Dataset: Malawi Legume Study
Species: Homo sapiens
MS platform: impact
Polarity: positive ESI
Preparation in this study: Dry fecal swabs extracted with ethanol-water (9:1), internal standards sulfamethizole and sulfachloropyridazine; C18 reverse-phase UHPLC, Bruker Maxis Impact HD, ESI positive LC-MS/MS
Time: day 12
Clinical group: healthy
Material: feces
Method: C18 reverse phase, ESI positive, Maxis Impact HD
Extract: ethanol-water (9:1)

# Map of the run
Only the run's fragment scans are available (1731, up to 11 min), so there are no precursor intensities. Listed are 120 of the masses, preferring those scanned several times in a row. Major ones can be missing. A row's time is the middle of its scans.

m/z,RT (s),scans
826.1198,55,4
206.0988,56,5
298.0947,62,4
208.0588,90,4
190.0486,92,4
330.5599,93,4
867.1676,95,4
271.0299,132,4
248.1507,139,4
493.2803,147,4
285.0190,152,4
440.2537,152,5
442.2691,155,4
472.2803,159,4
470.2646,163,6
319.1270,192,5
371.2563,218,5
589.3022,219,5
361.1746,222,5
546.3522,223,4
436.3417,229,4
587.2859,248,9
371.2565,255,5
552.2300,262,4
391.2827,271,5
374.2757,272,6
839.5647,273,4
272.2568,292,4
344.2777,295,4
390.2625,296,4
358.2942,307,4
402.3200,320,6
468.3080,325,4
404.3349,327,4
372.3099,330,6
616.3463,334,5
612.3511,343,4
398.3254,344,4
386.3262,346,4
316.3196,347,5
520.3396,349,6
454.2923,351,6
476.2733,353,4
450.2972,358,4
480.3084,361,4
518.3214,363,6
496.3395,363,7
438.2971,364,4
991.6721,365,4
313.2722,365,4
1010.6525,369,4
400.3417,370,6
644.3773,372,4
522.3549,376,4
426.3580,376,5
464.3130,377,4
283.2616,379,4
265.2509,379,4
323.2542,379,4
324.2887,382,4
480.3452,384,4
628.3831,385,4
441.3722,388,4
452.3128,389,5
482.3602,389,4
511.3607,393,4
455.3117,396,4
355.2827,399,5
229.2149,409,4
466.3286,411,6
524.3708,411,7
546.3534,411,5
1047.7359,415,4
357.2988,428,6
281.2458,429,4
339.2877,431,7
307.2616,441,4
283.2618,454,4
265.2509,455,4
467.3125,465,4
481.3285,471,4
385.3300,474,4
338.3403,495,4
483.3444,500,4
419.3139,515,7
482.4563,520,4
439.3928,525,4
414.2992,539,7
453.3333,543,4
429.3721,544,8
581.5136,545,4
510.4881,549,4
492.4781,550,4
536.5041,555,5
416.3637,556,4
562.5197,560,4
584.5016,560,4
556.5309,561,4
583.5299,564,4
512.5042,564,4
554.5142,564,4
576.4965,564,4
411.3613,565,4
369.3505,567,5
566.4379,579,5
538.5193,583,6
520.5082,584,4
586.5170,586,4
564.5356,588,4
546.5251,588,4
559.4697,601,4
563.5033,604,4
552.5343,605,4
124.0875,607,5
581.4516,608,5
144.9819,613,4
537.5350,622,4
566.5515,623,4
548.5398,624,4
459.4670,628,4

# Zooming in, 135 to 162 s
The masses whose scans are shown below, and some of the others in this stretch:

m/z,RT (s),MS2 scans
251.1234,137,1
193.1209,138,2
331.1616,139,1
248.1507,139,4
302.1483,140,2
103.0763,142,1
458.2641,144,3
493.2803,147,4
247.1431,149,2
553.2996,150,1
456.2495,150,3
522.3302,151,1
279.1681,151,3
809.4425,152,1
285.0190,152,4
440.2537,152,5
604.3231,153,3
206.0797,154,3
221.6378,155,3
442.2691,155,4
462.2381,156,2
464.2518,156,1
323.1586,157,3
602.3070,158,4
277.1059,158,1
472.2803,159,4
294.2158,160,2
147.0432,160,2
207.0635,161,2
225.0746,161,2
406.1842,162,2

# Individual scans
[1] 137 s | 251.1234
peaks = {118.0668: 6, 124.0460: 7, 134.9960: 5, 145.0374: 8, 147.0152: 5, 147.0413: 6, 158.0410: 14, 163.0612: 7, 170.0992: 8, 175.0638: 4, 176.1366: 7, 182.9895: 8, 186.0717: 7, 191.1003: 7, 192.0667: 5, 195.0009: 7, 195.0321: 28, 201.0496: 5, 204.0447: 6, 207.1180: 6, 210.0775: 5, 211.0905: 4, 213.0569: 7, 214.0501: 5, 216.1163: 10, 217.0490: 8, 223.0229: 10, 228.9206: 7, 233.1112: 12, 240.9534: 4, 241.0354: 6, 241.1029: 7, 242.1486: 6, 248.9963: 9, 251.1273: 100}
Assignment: Tentative composition C12H20NaO4+. A better scan would help confirm this.

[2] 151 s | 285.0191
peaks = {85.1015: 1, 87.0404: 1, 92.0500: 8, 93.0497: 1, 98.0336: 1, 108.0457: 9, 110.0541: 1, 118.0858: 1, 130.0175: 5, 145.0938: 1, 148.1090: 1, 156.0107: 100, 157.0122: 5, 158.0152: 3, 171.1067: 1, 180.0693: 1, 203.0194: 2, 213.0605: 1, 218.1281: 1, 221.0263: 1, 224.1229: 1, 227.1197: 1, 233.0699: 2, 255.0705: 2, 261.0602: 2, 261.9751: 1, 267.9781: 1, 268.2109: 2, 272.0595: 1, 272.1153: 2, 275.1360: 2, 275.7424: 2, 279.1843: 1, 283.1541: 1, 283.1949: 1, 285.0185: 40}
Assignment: [M+H]+ of C10H9ClN4O2S; best candidate, uncertain: Sulfachloropyridazine, Nc1ccc(S(=O)(=O)Nc2ccc(Cl)nn2)cc1. Estimated probability 0.54. Class: Benzene and substituted derivatives. A better scan would help confirm this.
Ranked candidates for C10H9ClN4O2S [M+H]+: Sulfachloropyridazine, Nc1ccc(S(=O)(=O)Nc2ccc(Cl)nn2)cc1, p=0.54; Sulfaclozine, Nc1ccc(S(=O)(=O)Nc2cncc(Cl)n2)cc1, p=0.33; sulfachlorpyrazine, Nc1ccc(S(=O)(=O)Nc2cnc(Cl)cn2)cc1, p=0.03; other, p=0.10
Peaks: m/z 285.0185 C10H10ClN4O2S+ precursor; m/z 156.0107 C6H6NO2S+; m/z 92.0500 C6H6N+

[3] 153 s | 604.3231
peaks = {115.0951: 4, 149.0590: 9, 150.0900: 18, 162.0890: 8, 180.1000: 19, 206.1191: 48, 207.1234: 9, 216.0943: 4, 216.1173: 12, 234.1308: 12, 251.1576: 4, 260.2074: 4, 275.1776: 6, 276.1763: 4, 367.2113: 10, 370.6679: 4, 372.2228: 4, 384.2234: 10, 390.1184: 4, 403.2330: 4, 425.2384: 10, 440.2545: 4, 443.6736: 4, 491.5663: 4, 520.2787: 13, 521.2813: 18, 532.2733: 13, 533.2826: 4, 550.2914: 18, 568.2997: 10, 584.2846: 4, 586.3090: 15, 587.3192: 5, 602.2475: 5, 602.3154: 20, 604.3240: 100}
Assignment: Precursor loses 3 H2O to 550.2914. Ranked ion formulas (unconfirmed): C31H51NNaO7S+, score 0.08.

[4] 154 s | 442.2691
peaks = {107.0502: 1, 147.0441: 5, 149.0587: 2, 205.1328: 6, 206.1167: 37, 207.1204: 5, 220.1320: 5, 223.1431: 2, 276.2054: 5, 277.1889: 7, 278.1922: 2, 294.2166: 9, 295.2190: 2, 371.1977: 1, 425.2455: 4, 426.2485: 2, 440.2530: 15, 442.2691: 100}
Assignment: Ion C25H36N3O4+, likely [M+H]+ of C25H35N3O4; structure open. Estimated probability 0.87. Class: Phenols.
Ranked candidates for C25H35N3O4 [M+H]+: NCCCCN(CCCNC(=O)CCc1ccc(O)cc1)C(=O)CCc1ccc(O)cc1 (in silico), p=0.11; O=C(CCc1ccc(O)cc1)NCCCCNCCCNC(=O)CCc1ccc(O)cc1 (in silico), p=0.05; other, p=0.84
Peaks: m/z 442.2691 C25H36N3O4+ precursor; m/z 425.2455 C25H33N2O4+; m/z 294.2166 C16H28N3O2+; m/z 277.1889 C16H25N2O2+; m/z 276.2054 C16H26N3O+; m/z 223.1431 C12H19N2O2+; m/z 220.1320 C13H18NO2+; m/z 206.1167 C12H16NO2+; m/z 205.1328 C12H17N2O+; m/z 149.0587 C9H9O2+; m/z 147.0441 C9H7O2+

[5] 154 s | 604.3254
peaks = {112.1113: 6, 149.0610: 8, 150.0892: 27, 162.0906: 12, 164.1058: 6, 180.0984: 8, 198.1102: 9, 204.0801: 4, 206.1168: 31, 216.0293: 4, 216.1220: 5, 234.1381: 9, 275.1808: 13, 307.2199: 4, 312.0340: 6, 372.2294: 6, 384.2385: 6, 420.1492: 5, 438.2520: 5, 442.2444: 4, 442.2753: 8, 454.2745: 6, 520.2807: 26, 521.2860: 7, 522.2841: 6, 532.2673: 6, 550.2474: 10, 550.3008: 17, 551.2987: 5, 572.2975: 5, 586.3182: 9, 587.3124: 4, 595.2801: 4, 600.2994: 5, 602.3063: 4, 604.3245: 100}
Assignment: Precursor loses H2O to 586.3182, C6H10O5 to 442.2753. Fragments with one fitting formula: 112.1113 C7H14N+.

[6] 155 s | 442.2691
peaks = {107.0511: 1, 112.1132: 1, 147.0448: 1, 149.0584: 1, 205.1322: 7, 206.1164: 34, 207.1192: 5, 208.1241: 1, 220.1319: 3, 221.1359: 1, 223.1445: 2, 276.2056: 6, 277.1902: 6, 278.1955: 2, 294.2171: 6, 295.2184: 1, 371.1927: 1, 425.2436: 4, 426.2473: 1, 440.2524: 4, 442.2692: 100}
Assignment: Ion C25H36N3O4+, likely [M+H]+ of C25H35N3O4; structure open. Estimated probability 0.88.
Ranked candidates for C25H35N3O4 [M+H]+: NCCCCN(CCCNC(=O)CCc1ccc(O)cc1)C(=O)CCc1ccc(O)cc1 (in silico), p=0.11; O=C(CCc1ccc(O)cc1)NCCCCNCCCNC(=O)CCc1ccc(O)cc1 (in silico), p=0.05; other, p=0.84
Peaks: m/z 442.2692 C25H36N3O4+ precursor; m/z 425.2436 C25H33N2O4+; m/z 294.2171 C16H28N3O2+; m/z 277.1902 C16H25N2O2+; m/z 276.2056 C16H26N3O+; m/z 223.1445 C12H19N2O2+; m/z 220.1319 C13H18NO2+; m/z 206.1164 C12H16NO2+; m/z 205.1322 C12H17N2O+

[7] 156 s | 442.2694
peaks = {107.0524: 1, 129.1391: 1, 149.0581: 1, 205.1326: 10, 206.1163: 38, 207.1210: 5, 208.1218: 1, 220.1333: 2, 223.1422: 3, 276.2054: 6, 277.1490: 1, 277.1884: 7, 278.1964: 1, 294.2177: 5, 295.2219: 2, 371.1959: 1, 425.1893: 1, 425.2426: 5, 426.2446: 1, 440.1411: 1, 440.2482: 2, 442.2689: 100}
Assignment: Ion C25H36N3O4+, likely [M+H]+ of C25H35N3O4; structure open. Estimated probability 0.88. Class: Phenols.
Ranked candidates for C25H35N3O4 [M+H]+: NCCCCN(CCCNC(=O)CCc1ccc(O)cc1)C(=O)CCc1ccc(O)cc1 (in silico), p=0.11; O=C(CCc1ccc(O)cc1)NCCCCNCCCNC(=O)CCc1ccc(O)cc1 (in silico), p=0.05; other, p=0.84
Peaks: m/z 442.2689 C25H36N3O4+ precursor; m/z 425.2426 C25H33N2O4+; m/z 294.2177 C16H28N3O2+; m/z 277.1884 C16H25N2O2+; m/z 276.2054 C16H26N3O+; m/z 223.1422 C12H19N2O2+; m/z 220.1333 C13H18NO2+; m/z 206.1163 C12H16NO2+; m/z 205.1326 C12H17N2O+

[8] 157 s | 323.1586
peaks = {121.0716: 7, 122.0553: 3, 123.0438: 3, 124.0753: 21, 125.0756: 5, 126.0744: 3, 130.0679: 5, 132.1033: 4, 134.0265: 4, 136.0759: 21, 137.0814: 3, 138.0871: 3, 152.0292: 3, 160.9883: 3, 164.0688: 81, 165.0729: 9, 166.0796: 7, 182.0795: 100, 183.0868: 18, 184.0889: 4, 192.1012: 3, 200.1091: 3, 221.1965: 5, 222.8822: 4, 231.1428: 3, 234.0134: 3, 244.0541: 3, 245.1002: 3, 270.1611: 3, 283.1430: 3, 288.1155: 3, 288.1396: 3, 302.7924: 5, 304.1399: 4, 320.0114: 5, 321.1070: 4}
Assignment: Tentative composition C16H23N2O5+. Estimated probability 0.51.
Peaks: m/z 182.0795 C9H12NO3+; m/z 136.0759 C8H10NO+; m/z 124.0753 C7H10NO+

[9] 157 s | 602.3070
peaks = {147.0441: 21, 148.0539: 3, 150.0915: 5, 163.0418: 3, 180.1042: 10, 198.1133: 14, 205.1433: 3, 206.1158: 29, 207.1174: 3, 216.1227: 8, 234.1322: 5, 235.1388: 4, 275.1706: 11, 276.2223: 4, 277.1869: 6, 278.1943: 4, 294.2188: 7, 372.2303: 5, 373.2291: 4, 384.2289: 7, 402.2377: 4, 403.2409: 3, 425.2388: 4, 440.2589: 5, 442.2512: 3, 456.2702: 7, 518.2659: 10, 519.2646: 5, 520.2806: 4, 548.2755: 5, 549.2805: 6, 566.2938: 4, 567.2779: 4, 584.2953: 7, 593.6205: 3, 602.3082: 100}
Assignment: Precursor loses H2O to 584.2953, 3 H2O to 548.2755, C6H10O5 to 440.2589.

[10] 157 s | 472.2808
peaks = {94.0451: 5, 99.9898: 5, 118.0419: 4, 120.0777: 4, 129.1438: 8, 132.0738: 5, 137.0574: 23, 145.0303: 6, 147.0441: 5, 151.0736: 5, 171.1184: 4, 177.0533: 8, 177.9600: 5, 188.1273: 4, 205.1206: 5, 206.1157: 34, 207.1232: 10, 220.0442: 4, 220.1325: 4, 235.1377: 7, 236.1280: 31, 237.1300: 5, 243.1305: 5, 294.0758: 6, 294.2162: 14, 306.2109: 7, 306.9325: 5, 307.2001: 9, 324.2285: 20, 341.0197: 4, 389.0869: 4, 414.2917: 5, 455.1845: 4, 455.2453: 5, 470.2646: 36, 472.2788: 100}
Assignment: Tentative composition C26H38N3O5+. A better scan would help confirm this. Estimated probability 0.71.
Peaks: m/z 472.2788 C26H38N3O5+ precursor; m/z 324.2285 C17H30N3O3+; m/z 307.2001 C17H27N2O3+; m/z 294.2162 C16H28N3O2+; m/z 236.1280 C13H18NO3+; m/z 220.1325 C13H18NO2+; m/z 207.1232 C9H19O5+; m/z 206.1157 C12H16NO2+; m/z 188.1273 C9H18NO3+; m/z 177.0533 C10H9O3+; m/z 147.0441 C9H7O2+

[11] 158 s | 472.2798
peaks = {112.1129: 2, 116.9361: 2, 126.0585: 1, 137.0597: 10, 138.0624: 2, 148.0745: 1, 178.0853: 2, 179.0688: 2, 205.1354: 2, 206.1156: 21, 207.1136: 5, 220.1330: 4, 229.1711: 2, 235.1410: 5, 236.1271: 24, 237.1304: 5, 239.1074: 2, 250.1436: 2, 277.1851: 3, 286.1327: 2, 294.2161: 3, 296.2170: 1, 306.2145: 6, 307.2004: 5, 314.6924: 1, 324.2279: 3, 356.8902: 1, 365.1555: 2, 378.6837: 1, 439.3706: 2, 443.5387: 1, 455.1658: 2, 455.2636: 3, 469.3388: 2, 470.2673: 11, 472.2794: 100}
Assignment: Ion C26H38N3O5+, likely [M+H]+ of C26H37N3O5; structure open. Estimated probability 0.86. Class: Phenols. A better scan would help confirm this.
Peaks: m/z 472.2794 C26H38N3O5+ precursor; m/z 324.2279 C17H30N3O3+; m/z 307.2004 C17H27N2O3+; m/z 296.2170 C12H30N3O5+; m/z 294.2161 C16H28N3O2+; m/z 250.1436 C14H20NO3+; m/z 239.1074 C16H15O2+; m/z 236.1271 C13H18NO3+; m/z 229.1711 C15H21N2+; m/z 220.1330 C13H18NO2+; m/z 207.1136 C11H15N2O2+; m/z 206.1156 C12H16NO2+; m/z 178.0853 C10H12NO2+; m/z 148.0745 C9H10NO+; m/z 137.0597 C8H9O2+; m/z 112.1129 C7H14N+

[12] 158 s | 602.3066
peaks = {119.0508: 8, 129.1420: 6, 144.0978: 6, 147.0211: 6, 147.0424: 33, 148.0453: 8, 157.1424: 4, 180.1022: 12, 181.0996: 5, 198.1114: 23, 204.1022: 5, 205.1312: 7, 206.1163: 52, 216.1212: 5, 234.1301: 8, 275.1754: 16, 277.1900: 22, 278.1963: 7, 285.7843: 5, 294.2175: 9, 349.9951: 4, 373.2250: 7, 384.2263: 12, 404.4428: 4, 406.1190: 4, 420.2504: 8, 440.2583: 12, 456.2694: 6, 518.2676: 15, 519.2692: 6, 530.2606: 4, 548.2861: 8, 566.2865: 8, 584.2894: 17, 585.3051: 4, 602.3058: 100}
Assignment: Precursor loses 2 H2O to 566.2865, C6H10O5 to 440.2583.

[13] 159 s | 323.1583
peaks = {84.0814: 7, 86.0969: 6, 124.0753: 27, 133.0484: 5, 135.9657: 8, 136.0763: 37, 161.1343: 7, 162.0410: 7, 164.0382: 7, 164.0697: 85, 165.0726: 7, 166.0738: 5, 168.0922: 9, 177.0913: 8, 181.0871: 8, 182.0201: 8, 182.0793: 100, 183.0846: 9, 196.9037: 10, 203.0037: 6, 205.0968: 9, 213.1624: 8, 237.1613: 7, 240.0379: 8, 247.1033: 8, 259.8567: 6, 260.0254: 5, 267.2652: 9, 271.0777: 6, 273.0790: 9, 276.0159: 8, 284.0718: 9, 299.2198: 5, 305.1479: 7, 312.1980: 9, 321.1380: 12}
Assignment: Tentative composition C16H23N2O5+. Estimated probability 0.71.
Peaks: m/z 305.1479 C16H21N2O4+; m/z 237.1613 C13H21N2O2+; m/z 205.0968 C11H13N2O2+; m/z 182.0793 C9H12NO3+; m/z 181.0871 C10H13O3+; m/z 177.0913 C11H13O2+; m/z 164.0697 C9H10NO2+; m/z 136.0763 C8H10NO+; m/z 133.0484 C5H9O4+; m/z 124.0753 C7H10NO+; m/z 86.0969 C5H12N+; m/z 84.0814 C5H10N+

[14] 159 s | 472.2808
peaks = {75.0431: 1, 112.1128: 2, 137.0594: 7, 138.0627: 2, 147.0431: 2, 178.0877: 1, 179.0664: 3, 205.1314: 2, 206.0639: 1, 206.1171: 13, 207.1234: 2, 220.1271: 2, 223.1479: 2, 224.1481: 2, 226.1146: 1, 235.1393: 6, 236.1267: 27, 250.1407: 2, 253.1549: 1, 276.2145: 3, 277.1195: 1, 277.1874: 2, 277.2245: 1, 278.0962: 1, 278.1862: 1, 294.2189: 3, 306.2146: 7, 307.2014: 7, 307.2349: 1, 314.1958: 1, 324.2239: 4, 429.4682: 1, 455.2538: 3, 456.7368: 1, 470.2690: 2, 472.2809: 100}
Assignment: Tentative composition C26H38N3O5+. Estimated probability 0.64.
Ranked candidates for C26H37N3O5 [M+H]+: COc1cc(CCC(=O)NCCCN(CCCCN)C(=O)CCc2ccc(O)cc2)ccc1O (in silico), p=0.07; COc1cc(CCC(=O)NCCCCNCCCNC(=O)CCc2ccc(O)cc2)ccc1O (in silico), p=0.03; other, p=0.90
Peaks: m/z 472.2809 C26H38N3O5+ precursor; m/z 455.2538 C26H35N2O5+; m/z 314.1958 C16H28NO5+; m/z 307.2014 C17H27N2O3+; m/z 278.1862 C15H24N3O2+; m/z 276.2145 C14H30NO4+; m/z 253.1549 C13H21N2O3+; m/z 250.1407 C9H20N3O5+; m/z 236.1267 C13H18NO3+; m/z 224.1481 C9H22NO5+; m/z 223.1479 C17H19+; m/z 220.1271 C8H18N3O4+; m/z 206.1171 C12H16NO2+; m/z 179.0664 C5H11N2O5+; m/z 147.0431 C9H7O2+; m/z 137.0594 C8H9O2+; m/z 112.1128 C7H14N+; m/z 75.0431 C3H7O2+

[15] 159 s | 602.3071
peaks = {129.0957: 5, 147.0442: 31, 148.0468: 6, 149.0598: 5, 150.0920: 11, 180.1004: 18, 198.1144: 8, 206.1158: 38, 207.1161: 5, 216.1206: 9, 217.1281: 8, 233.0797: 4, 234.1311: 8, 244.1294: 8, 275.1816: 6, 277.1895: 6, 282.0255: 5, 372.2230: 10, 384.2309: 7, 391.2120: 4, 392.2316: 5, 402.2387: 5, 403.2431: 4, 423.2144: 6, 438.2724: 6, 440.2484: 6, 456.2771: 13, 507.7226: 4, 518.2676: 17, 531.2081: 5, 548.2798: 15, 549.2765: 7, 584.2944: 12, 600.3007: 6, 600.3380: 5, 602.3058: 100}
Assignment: Precursor loses 3 H2O to 548.2798. Fragments with one fitting formula: 150.0920 C9H12NO+.

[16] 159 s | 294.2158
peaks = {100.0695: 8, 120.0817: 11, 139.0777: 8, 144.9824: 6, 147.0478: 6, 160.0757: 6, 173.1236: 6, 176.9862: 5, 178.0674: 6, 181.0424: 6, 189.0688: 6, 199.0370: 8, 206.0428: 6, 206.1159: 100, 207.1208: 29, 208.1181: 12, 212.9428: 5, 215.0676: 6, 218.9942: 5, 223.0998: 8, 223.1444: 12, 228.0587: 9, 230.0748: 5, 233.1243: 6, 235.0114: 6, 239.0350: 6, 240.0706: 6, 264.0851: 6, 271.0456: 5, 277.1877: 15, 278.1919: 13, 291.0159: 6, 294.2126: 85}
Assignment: Ranked ion formulas (unconfirmed): C16H28N3O2+, score 0.53. Top candidate: [M+H]+ of C16H27N3O2. If C16H28N3O2+: assigned ions: 223.1444 C12H19N2O2+, 206.1159 C12H16NO2+, 160.0757 C10H10NO+, 120.0817 C8H10N+.

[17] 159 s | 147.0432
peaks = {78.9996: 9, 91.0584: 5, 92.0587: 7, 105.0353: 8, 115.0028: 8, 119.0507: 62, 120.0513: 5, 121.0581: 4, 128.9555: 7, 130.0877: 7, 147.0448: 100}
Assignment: Tentative composition C9H7O2+. May be an in-source fragment.

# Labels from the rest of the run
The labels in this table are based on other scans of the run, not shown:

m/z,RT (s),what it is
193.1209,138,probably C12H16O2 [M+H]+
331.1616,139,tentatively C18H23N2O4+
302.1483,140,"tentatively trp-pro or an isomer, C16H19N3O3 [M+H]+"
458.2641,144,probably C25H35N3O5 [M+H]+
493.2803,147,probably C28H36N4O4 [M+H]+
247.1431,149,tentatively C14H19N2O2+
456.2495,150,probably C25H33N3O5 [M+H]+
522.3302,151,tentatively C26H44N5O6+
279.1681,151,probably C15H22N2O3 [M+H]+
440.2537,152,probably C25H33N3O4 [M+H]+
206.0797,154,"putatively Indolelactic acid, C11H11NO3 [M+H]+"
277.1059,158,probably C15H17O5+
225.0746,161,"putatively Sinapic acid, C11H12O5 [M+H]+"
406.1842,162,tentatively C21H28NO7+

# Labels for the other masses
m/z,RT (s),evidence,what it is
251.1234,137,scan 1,tentatively C12H20NaO4+
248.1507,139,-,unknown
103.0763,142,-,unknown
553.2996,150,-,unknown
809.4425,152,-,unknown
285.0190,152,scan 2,"tentatively Sulfachloropyridazine, C10H9ClN4O2S [M+H]+, often an added standard"
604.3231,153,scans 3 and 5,unknown
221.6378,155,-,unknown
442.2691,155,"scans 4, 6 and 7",probably C25H35N3O4 [M+H]+
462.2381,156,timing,probably [M+Na]+ of the molecule that gives 440.2537 (C25H33N3O4)
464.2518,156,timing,probably [M+Na]+ of the molecule that gives 442.2691 (C25H35N3O4)
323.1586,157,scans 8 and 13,tentatively C16H23N2O5+
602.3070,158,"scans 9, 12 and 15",unknown
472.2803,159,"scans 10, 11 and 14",probably C26H37N3O5 [M+H]+
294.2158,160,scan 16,unknown
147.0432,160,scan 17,tentatively C9H7O2+
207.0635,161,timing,probably [M+H-H2O]+ of the molecule that gives 225.0746 (putatively Sinapic acid)

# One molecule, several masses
- At 152 s, 2 masses probably come from one molecule, C25H33N3O4: 440.2537 [M+H]+ and 462.2381 [M+Na]+.
- At 155 s, 2 masses probably come from one molecule, C25H35N3O4: 442.2691 [M+H]+ and 464.2518 [M+Na]+.
- At 161 s, 2 masses probably come from one molecule, putatively Sinapic acid (C11H12O5): 225.0746 [M+H]+ and 207.0635 [M+H-H2O]+.